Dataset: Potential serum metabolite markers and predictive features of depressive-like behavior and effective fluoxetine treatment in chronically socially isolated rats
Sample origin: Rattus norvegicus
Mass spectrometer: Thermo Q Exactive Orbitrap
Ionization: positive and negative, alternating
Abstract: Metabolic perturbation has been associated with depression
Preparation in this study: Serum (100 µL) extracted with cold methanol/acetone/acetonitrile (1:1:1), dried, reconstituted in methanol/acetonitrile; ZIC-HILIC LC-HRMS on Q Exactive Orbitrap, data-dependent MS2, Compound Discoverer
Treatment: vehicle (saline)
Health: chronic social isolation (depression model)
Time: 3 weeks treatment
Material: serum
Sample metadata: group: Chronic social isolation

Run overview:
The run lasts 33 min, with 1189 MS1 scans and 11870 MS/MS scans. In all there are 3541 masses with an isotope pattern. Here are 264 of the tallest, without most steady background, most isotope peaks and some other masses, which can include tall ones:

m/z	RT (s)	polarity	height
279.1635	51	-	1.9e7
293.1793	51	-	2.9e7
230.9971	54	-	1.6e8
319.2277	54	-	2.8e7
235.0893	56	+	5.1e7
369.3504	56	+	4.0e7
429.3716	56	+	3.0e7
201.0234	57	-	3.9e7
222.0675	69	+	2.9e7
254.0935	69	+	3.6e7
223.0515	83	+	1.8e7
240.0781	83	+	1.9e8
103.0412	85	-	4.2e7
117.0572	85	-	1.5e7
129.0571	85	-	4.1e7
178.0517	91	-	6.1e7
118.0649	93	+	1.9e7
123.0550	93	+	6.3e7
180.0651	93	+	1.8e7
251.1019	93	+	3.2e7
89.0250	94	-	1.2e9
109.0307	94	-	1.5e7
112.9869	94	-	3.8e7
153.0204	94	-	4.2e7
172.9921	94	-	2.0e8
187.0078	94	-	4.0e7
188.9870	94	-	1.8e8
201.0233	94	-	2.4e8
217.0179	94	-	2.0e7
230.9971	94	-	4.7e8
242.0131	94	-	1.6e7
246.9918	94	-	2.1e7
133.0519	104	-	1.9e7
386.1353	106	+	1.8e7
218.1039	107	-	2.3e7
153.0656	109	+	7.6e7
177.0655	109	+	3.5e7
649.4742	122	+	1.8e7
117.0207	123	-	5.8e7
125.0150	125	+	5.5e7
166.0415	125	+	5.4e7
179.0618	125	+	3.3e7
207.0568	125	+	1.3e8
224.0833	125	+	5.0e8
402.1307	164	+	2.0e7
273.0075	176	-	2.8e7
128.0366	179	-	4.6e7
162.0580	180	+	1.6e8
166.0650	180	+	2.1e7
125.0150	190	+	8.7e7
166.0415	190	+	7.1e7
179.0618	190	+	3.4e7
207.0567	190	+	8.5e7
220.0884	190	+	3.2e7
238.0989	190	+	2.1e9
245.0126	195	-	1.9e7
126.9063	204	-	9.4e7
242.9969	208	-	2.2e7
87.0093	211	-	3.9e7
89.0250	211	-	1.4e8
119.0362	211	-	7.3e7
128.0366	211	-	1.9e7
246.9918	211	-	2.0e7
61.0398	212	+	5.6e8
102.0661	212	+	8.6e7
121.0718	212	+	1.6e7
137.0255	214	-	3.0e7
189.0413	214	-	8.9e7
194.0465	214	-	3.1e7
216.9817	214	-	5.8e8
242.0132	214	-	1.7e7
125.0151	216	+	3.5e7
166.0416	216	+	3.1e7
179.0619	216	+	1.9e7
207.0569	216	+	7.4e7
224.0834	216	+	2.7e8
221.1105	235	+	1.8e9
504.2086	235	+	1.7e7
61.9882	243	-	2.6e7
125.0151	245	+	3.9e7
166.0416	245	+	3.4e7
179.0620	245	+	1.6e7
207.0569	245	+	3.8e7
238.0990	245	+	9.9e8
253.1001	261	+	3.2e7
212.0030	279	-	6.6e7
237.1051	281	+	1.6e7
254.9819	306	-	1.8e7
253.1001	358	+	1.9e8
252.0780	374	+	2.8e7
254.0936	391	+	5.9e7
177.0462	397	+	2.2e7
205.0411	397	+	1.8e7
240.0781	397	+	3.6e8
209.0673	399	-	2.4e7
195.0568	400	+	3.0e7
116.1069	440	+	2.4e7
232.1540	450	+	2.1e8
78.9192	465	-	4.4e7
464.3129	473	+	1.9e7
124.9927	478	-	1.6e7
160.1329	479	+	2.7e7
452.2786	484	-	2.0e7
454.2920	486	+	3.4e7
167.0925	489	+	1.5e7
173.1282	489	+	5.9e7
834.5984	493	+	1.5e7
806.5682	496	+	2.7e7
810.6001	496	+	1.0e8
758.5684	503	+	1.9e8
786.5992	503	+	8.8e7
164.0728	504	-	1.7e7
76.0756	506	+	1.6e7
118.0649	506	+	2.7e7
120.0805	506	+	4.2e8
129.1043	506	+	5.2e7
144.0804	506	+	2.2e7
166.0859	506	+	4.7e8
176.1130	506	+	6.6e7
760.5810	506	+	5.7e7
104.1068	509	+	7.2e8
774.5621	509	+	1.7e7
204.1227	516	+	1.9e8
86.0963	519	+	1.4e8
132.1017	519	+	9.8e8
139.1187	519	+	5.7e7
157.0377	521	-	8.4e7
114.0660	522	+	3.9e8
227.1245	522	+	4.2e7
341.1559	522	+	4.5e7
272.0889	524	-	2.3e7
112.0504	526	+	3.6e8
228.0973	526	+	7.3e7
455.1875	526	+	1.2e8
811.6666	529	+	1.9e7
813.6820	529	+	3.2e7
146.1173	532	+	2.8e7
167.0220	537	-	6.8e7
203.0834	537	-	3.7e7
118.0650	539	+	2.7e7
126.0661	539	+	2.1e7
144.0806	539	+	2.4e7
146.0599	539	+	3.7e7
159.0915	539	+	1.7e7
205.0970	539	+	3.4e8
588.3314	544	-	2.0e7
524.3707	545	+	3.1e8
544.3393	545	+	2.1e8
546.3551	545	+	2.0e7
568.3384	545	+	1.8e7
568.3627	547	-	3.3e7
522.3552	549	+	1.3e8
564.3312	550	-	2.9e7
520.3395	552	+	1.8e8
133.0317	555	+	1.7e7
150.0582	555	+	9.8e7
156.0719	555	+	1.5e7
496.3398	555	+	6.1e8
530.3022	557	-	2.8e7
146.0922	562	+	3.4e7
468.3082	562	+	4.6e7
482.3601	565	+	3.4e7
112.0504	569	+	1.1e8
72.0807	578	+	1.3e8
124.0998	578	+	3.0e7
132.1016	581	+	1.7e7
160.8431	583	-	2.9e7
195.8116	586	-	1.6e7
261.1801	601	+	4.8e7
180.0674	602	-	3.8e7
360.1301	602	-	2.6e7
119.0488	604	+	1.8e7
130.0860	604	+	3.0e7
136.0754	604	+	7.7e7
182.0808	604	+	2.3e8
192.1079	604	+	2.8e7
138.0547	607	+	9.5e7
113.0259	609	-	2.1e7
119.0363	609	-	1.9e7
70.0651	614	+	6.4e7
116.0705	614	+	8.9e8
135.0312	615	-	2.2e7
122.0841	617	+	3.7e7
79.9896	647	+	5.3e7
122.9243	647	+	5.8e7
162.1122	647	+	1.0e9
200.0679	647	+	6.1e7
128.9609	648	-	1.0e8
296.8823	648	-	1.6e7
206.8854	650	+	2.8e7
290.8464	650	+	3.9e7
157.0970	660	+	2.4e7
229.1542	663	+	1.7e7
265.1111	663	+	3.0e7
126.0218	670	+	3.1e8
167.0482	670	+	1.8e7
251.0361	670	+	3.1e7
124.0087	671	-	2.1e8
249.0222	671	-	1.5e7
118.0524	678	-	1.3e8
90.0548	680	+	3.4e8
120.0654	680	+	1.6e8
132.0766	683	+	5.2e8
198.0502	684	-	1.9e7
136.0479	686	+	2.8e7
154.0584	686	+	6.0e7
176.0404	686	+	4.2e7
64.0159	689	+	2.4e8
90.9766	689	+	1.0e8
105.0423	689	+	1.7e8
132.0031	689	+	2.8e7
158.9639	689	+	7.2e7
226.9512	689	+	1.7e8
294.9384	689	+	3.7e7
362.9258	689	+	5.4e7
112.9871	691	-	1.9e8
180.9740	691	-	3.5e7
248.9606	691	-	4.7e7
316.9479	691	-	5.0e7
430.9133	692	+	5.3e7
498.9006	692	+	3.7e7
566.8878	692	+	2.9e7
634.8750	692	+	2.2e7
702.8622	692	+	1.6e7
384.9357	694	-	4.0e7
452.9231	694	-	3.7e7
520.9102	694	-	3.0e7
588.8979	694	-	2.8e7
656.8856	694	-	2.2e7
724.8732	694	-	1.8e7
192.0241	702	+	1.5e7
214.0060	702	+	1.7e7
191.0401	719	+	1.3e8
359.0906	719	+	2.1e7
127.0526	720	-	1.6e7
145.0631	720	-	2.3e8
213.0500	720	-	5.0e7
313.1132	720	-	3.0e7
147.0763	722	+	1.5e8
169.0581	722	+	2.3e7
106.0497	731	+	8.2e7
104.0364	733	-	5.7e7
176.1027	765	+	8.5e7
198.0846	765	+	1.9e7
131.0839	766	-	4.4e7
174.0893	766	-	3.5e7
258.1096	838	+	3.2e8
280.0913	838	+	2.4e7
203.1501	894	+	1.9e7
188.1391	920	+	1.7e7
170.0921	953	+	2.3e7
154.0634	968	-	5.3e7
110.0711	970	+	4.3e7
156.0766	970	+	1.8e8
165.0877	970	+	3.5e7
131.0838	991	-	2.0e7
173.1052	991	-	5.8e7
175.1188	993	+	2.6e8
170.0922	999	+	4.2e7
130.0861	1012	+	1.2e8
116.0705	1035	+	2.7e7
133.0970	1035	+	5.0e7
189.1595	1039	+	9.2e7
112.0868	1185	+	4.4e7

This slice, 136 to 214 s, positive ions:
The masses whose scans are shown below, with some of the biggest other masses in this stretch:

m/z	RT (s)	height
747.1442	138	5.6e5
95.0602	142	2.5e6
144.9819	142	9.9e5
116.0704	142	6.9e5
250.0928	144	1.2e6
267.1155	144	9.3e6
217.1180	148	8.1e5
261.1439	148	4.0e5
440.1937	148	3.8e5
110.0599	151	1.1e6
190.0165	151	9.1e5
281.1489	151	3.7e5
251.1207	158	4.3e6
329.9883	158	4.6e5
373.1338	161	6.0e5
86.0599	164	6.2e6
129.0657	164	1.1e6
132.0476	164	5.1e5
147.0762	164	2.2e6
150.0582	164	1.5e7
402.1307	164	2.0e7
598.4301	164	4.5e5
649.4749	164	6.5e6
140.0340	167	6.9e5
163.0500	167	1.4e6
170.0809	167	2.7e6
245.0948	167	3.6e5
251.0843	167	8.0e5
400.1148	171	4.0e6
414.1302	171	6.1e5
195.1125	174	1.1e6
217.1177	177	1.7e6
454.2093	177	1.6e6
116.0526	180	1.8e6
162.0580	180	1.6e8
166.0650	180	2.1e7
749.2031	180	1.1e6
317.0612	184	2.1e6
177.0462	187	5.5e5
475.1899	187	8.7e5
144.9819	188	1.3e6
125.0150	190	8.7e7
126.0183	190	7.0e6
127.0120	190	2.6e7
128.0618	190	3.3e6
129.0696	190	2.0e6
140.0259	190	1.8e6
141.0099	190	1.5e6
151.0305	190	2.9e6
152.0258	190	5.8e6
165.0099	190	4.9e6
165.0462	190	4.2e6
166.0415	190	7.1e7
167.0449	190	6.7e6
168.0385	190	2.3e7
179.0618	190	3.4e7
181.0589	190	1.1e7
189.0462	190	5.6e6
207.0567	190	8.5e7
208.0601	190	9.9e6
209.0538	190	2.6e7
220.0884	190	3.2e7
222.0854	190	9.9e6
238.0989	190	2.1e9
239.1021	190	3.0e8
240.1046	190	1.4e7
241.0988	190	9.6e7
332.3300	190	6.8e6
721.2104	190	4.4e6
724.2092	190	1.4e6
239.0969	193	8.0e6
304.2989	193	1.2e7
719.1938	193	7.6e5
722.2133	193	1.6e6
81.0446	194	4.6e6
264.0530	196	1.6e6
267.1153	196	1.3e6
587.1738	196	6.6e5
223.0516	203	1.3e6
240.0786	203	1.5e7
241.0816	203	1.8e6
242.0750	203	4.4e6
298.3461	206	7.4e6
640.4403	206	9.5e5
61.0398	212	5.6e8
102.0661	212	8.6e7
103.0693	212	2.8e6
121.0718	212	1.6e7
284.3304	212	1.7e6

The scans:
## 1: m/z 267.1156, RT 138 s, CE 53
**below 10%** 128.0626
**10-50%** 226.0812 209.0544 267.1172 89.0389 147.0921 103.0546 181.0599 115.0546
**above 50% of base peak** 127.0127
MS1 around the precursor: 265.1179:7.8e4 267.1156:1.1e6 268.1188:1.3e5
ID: Not annotated.

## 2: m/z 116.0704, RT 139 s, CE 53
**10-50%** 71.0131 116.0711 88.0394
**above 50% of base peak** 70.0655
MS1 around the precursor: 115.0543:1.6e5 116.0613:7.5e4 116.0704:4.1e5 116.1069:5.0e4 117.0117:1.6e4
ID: Likely formula C5H9NO2 ([M+H]+, ion C5H10NO2+). Estimated probability 0.88. Class: Carboxylic acids and derivatives.
Peak assignments:
  70.0655 C4H8N+ (loss of CH2O2)
  71.0131 C3H3O2+ (loss of C2H7N)
  88.0394 C3H6NO2+ (loss of C2H4)
  116.0711 C5H10NO2+ (precursor)
Possible structures for C5H9NO2 [M+H]+ (probability):
  41% Proline, O=C(O)C1CCCN1
  59% other

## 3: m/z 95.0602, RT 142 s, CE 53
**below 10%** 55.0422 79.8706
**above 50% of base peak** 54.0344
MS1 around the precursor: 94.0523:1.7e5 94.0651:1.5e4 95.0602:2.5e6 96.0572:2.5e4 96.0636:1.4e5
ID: Composition C5H7N2+; not identified further. Estimated probability 0.98.
Peak assignments:
  54.0344 C3H4N+ (loss of C2H3N)

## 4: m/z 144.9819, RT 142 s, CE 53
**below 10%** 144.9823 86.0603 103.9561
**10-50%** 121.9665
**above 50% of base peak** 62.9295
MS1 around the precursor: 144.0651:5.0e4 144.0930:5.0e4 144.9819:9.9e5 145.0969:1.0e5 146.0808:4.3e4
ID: Reads as inorganic or metal-containing ion. Estimated probability 0.80.

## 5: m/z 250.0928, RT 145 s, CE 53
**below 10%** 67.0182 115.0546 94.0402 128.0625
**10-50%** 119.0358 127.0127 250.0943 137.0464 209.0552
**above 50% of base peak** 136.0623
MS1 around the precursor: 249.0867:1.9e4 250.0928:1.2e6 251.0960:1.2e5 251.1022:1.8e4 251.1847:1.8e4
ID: Likely formula C10H11N5O3 ([M+H]+, ion C10H12N5O3+). Estimated probability 0.94. Class: Imidazopyrimidines.
Peak assignments:
  67.0182 C4H3O+
  94.0402 C4H4N3+
  119.0358 C5H3N4+
  136.0623 C5H6N5+
  137.0464 C5H5N4O+
  209.0552 C7H7N5O3+•
  250.0943 C10H12N5O3+ (precursor)
Possible structures for C10H11N5O3 [M+H]+ (probability):
  13% Nc1ncnc2c1ncn2C1C=C(O)C(CO)O1 (in silico)
  11% Nc1ncnc2c1ncn2C1OC(CO)C=C1O
  7% Nc1ncnc2c1ncn2C1OC(CO)C2OC21
  69% other

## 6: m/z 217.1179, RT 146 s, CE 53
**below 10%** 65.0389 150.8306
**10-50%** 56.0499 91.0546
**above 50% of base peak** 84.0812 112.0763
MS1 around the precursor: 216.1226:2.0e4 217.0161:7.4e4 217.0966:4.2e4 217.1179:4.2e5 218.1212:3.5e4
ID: Likely formula C9H16N2O4 ([M+H]+, ion C9H17N2O4+). Estimated probability 0.97.
Peak assignments:
  56.0499 C3H6N+
  65.0389 C5H5+
  84.0812 C5H10N+
  91.0546 C7H7+
  112.0763 C6H10NO+
Possible structures for C9H16N2O4 [M+H]+ (probability):
  15% 2-acetamido-6-formamidohexanoic acid, CC(=O)NC(CCCCNC=O)C(=O)O (in silico)
  3% 2,5-Bis(acetylamino)pentanoic acid, CC(=O)NCCCC(NC(C)=O)C(=O)O
  3% 6-acetamido-2-formamidohexanoic acid, CC(=O)NCCCCC(NC=O)C(=O)O
  79% other

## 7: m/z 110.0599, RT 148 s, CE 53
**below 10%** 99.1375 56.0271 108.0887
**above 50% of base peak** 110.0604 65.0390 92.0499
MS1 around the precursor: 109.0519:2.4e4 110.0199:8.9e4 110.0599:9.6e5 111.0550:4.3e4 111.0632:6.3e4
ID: Composition C6H8NO+; not identified further. Estimated probability 1.00.
Peak assignments:
  65.0390 C5H5+ (loss of CH3NO)
  92.0499 C6H6N+ (loss of H2O)
  110.0604 C6H8NO+ (precursor)

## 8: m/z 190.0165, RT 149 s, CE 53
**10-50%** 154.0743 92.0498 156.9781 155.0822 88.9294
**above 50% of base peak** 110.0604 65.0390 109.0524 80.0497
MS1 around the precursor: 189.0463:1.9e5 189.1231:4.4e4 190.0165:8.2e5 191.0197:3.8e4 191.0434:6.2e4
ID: Likely formula C6H7NO4S ([M+H]+, ion C6H8NO4S+). Estimated probability 0.97.
Peak assignments:
  65.0390 C5H5+
  80.0497 C5H6N+
  92.0498 C6H6N+ (loss of H2O4S)
  109.0524 C6H7NO+•
  110.0604 C6H8NO+ (loss of SO3)
Possible structures for C6H7NO4S [M+H]+ (probability):
  16% 2-Aminophenyl sulfate, Nc1ccccc1OS(=O)(=O)O
  5% 4-aminophenyl hydrogen sulfate, Nc1ccc(OS(=O)(=O)O)cc1
  79% other

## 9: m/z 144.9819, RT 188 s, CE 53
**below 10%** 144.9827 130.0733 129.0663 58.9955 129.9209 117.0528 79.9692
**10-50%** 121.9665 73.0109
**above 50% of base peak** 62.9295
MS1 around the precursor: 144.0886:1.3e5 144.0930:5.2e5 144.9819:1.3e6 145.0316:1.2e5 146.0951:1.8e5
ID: Reads as inorganic or metal-containing ion. A better scan would help confirm this. Estimated probability 0.78.

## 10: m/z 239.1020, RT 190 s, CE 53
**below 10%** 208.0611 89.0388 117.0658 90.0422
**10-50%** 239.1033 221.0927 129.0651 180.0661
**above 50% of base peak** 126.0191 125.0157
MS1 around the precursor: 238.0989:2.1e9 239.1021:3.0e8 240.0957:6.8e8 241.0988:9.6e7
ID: Composition C13H17ClNO+; not identified further. The selected precursor is its M+1 isotope peak.

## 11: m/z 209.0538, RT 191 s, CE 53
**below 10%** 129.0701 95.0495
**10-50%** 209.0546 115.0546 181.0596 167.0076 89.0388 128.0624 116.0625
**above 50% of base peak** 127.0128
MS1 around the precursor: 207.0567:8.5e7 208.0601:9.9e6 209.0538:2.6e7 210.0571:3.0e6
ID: Composition C12H12ClO+; not identified further. The selected precursor is its M+2 isotope peak.

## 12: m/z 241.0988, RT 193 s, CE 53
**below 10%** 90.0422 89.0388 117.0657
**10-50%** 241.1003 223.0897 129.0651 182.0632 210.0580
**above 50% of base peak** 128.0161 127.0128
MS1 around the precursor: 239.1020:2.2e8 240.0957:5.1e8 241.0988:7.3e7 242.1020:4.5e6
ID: Best ion formula, uncertain: C11H15N2O4+. The selected precursor is its M+2 isotope peak.

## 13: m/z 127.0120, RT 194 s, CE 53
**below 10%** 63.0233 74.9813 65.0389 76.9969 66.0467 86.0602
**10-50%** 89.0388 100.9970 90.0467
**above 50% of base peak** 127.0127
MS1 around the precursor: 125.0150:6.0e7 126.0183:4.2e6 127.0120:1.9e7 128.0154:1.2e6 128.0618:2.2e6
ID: Composition C7H6Cl+; not identified further. The selected precursor is its M+2 isotope peak. Estimated probability 0.97.

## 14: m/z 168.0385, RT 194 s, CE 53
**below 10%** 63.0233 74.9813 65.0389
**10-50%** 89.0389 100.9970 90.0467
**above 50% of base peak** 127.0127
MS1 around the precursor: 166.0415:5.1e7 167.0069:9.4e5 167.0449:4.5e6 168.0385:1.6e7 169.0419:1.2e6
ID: Composition C9H9ClN+; not identified further. The selected precursor is its M+2 isotope peak.

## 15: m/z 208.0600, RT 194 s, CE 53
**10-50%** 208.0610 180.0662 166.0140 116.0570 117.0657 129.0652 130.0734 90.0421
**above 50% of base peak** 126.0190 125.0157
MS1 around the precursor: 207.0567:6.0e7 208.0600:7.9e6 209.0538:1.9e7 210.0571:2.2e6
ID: Composition C12H12ClO+; not identified further. The selected precursor is its M+1 isotope peak.

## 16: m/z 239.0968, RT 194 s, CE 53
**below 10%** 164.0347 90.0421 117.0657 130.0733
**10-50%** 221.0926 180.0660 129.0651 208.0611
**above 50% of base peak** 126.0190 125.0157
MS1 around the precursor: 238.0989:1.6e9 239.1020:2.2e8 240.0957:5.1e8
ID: Unknown. The spectrum may be mixed.

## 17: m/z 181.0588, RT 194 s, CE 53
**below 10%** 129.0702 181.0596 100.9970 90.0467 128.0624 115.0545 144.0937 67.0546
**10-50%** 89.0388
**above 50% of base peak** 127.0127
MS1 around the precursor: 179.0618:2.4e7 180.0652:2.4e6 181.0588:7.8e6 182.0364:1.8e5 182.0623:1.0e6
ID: Composition C11H12Cl+; not identified further. The selected precursor is its M+2 isotope peak.

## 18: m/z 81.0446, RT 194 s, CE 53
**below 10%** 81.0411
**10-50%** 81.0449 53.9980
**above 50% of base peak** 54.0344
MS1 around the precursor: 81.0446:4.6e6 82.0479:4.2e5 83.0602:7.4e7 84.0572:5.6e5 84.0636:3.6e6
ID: Likely formula C4H4N2 ([M+H]+, ion C4H5N2+). Estimated probability 0.88.
Peak assignments:
  54.0344 C3H4N+ (loss of HCN)
  81.0449 C4H5N2+ (precursor)
Possible structures for C4H4N2 [M+H]+ (probability):
  29% Pyrimidine, c1cncnc1
  7% Pyridazine, c1ccnnc1
  7% Pyrazine, c1cnccn1
  57% other

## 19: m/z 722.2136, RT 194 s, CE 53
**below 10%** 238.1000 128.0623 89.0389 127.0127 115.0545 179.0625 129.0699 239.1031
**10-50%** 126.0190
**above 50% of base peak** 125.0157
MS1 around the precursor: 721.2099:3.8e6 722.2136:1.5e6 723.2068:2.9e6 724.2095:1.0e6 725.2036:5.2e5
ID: Unassigned.

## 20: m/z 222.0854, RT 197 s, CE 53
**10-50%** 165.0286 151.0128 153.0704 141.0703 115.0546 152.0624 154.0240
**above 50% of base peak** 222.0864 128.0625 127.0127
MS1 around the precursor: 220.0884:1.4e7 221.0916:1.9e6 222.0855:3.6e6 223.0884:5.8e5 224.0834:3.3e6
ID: Composition C13H15ClN+; not identified further. The selected precursor is its M+2 isotope peak.

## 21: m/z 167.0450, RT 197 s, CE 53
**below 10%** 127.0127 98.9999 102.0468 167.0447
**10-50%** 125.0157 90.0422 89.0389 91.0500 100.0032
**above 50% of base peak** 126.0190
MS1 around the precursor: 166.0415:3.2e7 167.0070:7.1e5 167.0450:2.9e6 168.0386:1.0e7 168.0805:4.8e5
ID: Composition C9H9ClN+; not identified further. The selected precursor is its M+1 isotope peak.

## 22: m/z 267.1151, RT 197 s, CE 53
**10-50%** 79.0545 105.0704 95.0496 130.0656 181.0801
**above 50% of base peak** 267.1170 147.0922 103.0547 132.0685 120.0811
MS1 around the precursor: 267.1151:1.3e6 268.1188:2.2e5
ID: Best ion formula, uncertain: C13H19N2O2S+. Estimated probability 0.52.
Peak assignments:
  79.0545 C6H7+
  95.0496 C6H7O+
  103.0547 C8H7+
  105.0704 C8H9+
  120.0811 C8H10N+
  130.0656 C9H8N+
  132.0685 C8H8N2+•
  147.0922 C9H11N2+
  181.0801 C9H13N2S+ (loss of C4H6O2)
  267.1170 C13H19N2O2S+ (precursor)
Possible structures for C13H18N2O2S [M+H]+ (probability):
  8% COCCC(=O)SC(N)=Nc1c(C)cccc1C
  7% COC(=O)CCSC(N)=Nc1c(C)cccc1C (in silico)
  85% other

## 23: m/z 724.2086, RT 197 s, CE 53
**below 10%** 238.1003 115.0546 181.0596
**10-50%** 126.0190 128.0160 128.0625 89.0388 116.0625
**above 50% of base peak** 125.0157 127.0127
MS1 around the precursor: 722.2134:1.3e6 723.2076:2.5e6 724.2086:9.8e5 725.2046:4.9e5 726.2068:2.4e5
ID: Unknown.

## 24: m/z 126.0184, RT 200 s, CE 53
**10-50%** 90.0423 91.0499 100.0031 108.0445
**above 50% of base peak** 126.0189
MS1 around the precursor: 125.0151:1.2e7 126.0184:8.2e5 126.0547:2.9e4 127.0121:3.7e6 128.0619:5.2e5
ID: Best ion formula, uncertain: C7H6Cl+. The selected precursor is its M+1 isotope peak.

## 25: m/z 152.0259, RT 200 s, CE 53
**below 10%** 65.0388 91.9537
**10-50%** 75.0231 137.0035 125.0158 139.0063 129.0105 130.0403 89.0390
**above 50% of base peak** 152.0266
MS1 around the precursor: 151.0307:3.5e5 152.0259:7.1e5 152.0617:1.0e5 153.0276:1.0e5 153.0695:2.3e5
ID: Mass differences fit HCN to 125.0158. Ranked ion formulas (unconfirmed): C8H7ClN+, score 0.96. If C8H7ClN+: fragment formulas: 125.0158 C7H6Cl+, 89.0390 C7H5+, 65.0388 C5H5+.

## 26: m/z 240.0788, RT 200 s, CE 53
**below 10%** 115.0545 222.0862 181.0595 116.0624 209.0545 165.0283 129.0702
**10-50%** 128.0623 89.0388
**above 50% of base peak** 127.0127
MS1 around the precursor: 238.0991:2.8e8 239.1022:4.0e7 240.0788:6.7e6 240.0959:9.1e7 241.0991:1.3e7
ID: Composition C12H15ClNO2+; not identified further. A better scan would help confirm this. Some main peaks are unassigned, so the spectrum may be mixed. The spectrum may be mixed.

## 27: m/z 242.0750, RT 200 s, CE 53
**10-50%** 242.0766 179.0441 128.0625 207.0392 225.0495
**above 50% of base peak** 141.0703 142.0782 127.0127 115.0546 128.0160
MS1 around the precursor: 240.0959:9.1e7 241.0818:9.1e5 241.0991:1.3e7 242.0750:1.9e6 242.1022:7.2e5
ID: Likely formula C12H14ClNO2 ([M+H]+, ion C12H15ClNO2+). The selected precursor is its M+2 isotope peak. Estimated probability 0.78.

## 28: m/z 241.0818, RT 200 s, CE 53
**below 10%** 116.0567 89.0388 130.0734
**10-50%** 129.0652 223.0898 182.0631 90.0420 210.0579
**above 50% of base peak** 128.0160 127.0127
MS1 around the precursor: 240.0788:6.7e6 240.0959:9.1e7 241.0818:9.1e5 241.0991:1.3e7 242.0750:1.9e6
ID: Best ion formula, uncertain: C12H15ClNO2+. The selected precursor is its M+1 isotope peak. The spectrum may be mixed.

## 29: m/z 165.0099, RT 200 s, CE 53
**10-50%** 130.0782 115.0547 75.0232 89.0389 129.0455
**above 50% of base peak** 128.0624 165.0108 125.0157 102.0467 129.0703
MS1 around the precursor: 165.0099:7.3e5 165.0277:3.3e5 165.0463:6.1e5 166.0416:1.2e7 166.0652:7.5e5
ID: Not annotated. The spectrum may be mixed.

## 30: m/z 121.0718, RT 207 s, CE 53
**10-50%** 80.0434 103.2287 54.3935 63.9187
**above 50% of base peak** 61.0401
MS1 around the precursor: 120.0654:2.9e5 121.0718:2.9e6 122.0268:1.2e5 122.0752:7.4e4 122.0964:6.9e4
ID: Composition C2H9N4O2+; not identified further. Estimated probability 0.97.

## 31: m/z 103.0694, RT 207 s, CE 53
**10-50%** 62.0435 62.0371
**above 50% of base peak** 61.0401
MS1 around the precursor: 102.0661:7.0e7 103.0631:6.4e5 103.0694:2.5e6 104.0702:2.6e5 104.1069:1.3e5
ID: Composition C3H8N3O+; not identified further. The selected precursor is its M+1 isotope peak. Estimated probability 0.98.

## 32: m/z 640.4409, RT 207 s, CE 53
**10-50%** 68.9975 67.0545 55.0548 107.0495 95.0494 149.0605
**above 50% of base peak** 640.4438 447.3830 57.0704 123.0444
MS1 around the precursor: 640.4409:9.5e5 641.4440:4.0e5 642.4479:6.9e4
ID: Likely formula C35H58O9 ([M+NH4]+, ion C35H62NO9+). Estimated probability 0.93.
Peak assignments:
  55.0548 C4H7+
  57.0704 C4H9+
  67.0545 C5H7+
  68.9975 C3HO2+
  95.0494 C6H7O+
  107.0495 C7H7O+
  123.0444 C7H7O2+
  149.0605 C9H9O2+
  640.4438 C35H62NO9+ (precursor)
Possible structures for C35H58O9 [M+NH4]+ (probability):
  22% CCCCCCCCCCCCCCCCCCCCCC(=O)Cc1cc(O)cc(OC2OC(C(=O)O)C(O)C(O)C2O)c1 (in silico)
  78% other

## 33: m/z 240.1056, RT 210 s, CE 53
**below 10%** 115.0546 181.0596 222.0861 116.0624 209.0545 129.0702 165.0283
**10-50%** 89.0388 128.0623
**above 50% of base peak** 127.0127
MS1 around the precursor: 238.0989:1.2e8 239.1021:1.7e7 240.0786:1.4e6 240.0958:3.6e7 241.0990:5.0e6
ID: Best ion formula, uncertain: C11H15N2O4+. The selected precursor is its M+1 isotope peak. The spectrum may be mixed.

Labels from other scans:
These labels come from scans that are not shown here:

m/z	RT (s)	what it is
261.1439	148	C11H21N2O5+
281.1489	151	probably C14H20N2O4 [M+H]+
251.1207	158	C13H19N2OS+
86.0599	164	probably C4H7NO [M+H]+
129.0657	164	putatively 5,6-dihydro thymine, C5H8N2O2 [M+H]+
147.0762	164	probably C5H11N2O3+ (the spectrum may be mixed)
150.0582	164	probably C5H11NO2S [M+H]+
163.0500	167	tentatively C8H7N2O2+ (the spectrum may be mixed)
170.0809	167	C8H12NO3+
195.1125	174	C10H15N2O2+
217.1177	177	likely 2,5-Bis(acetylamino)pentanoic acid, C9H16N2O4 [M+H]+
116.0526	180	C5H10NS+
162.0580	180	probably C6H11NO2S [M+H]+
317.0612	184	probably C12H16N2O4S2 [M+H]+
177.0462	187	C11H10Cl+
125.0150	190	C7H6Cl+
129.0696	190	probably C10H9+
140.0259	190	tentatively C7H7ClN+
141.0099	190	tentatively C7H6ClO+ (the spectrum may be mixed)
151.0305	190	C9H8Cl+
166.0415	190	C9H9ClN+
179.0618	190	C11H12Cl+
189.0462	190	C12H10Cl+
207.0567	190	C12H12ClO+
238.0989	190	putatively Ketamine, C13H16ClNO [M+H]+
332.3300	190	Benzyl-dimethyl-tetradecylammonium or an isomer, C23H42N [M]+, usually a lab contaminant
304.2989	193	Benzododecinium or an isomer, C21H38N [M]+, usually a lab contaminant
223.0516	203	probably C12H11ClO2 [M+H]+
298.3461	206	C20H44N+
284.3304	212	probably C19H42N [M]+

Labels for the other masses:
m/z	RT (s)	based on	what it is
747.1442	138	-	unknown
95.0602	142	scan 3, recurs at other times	C5H7N2+ (perhaps background, or a peak's tail)
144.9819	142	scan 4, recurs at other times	probably an inorganic or metal-containing ion (perhaps background, or a peak's tail)
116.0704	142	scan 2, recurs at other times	probably C5H9NO2 [M+H]+ (perhaps background, or a peak's tail)
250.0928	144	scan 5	probably C10H11N5O3 [M+H]+
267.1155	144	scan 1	unknown
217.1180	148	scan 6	probably C9H16N2O4 [M+H]+
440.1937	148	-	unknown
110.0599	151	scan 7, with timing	C6H8NO+, probably an in-source fragment of the molecule that gives 190.0165 (C6H7NO4S)
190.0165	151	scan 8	probably C6H7NO4S [M+H]+
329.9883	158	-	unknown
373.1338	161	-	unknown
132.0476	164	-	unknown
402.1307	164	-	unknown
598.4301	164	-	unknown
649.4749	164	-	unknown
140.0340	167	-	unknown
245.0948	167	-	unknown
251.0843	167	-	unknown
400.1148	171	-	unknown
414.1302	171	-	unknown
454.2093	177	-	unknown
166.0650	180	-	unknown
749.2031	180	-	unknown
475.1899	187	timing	probably [2M+H]+ of the molecule that gives 238.0989 (putatively Ketamine)
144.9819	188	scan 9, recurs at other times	probably an inorganic or metal-containing ion (perhaps background, or a peak's tail)
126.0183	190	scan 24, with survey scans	probably an isotope peak of 125.0150
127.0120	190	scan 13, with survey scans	probably an isotope peak of 125.0150
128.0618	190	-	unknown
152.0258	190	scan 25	unknown
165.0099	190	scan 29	unknown
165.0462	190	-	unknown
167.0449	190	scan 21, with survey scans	probably an isotope peak of 166.0415
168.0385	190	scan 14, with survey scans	probably an isotope peak of 166.0415
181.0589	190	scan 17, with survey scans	probably an isotope peak of 179.0618
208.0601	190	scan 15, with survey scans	probably an isotope peak of 207.0567
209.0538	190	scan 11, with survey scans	probably an isotope peak of 207.0567
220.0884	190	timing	probably [M+H-H2O]+ of the molecule that gives 238.0989 (putatively Ketamine)
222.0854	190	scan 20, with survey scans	probably an isotope peak of 220.0884
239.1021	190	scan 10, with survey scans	probably an isotope peak of 238.0989
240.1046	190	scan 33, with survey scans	probably an isotope peak of 238.0989
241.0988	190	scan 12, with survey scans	probably an isotope peak of 238.0989
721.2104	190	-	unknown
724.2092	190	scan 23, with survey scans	probably an isotope peak of 721.2104
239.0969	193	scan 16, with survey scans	probably an isotope peak of 238.0989
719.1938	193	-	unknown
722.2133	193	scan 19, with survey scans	probably an isotope peak of 721.2104
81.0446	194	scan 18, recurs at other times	probably C4H4N2 [M+H]+ (perhaps background, or a peak's tail)
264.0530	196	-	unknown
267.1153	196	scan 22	tentatively C13H19N2O2S+
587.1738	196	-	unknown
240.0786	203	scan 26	probably C12H15ClNO2+ (the spectrum may be mixed)
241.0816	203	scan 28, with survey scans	probably an isotope peak of 240.0786
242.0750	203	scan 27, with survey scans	probably an isotope peak of 240.0786
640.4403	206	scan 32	probably C35H58O9 [M+NH4]+
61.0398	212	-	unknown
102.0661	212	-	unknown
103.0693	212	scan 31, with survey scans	probably an isotope peak of 102.0661
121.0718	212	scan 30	C2H9N4O2+

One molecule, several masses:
- At 151 s, 2 masses probably come from one molecule, C6H7NO4S: 190.0165 [M+H]+ and 110.0599 fragment.
- At 190 s, 3 masses probably come from one molecule, putatively Ketamine (C13H16ClNO): 238.0989 [M+H]+, 220.0884 [M+H-H2O]+ and 475.1899 [2M+H]+.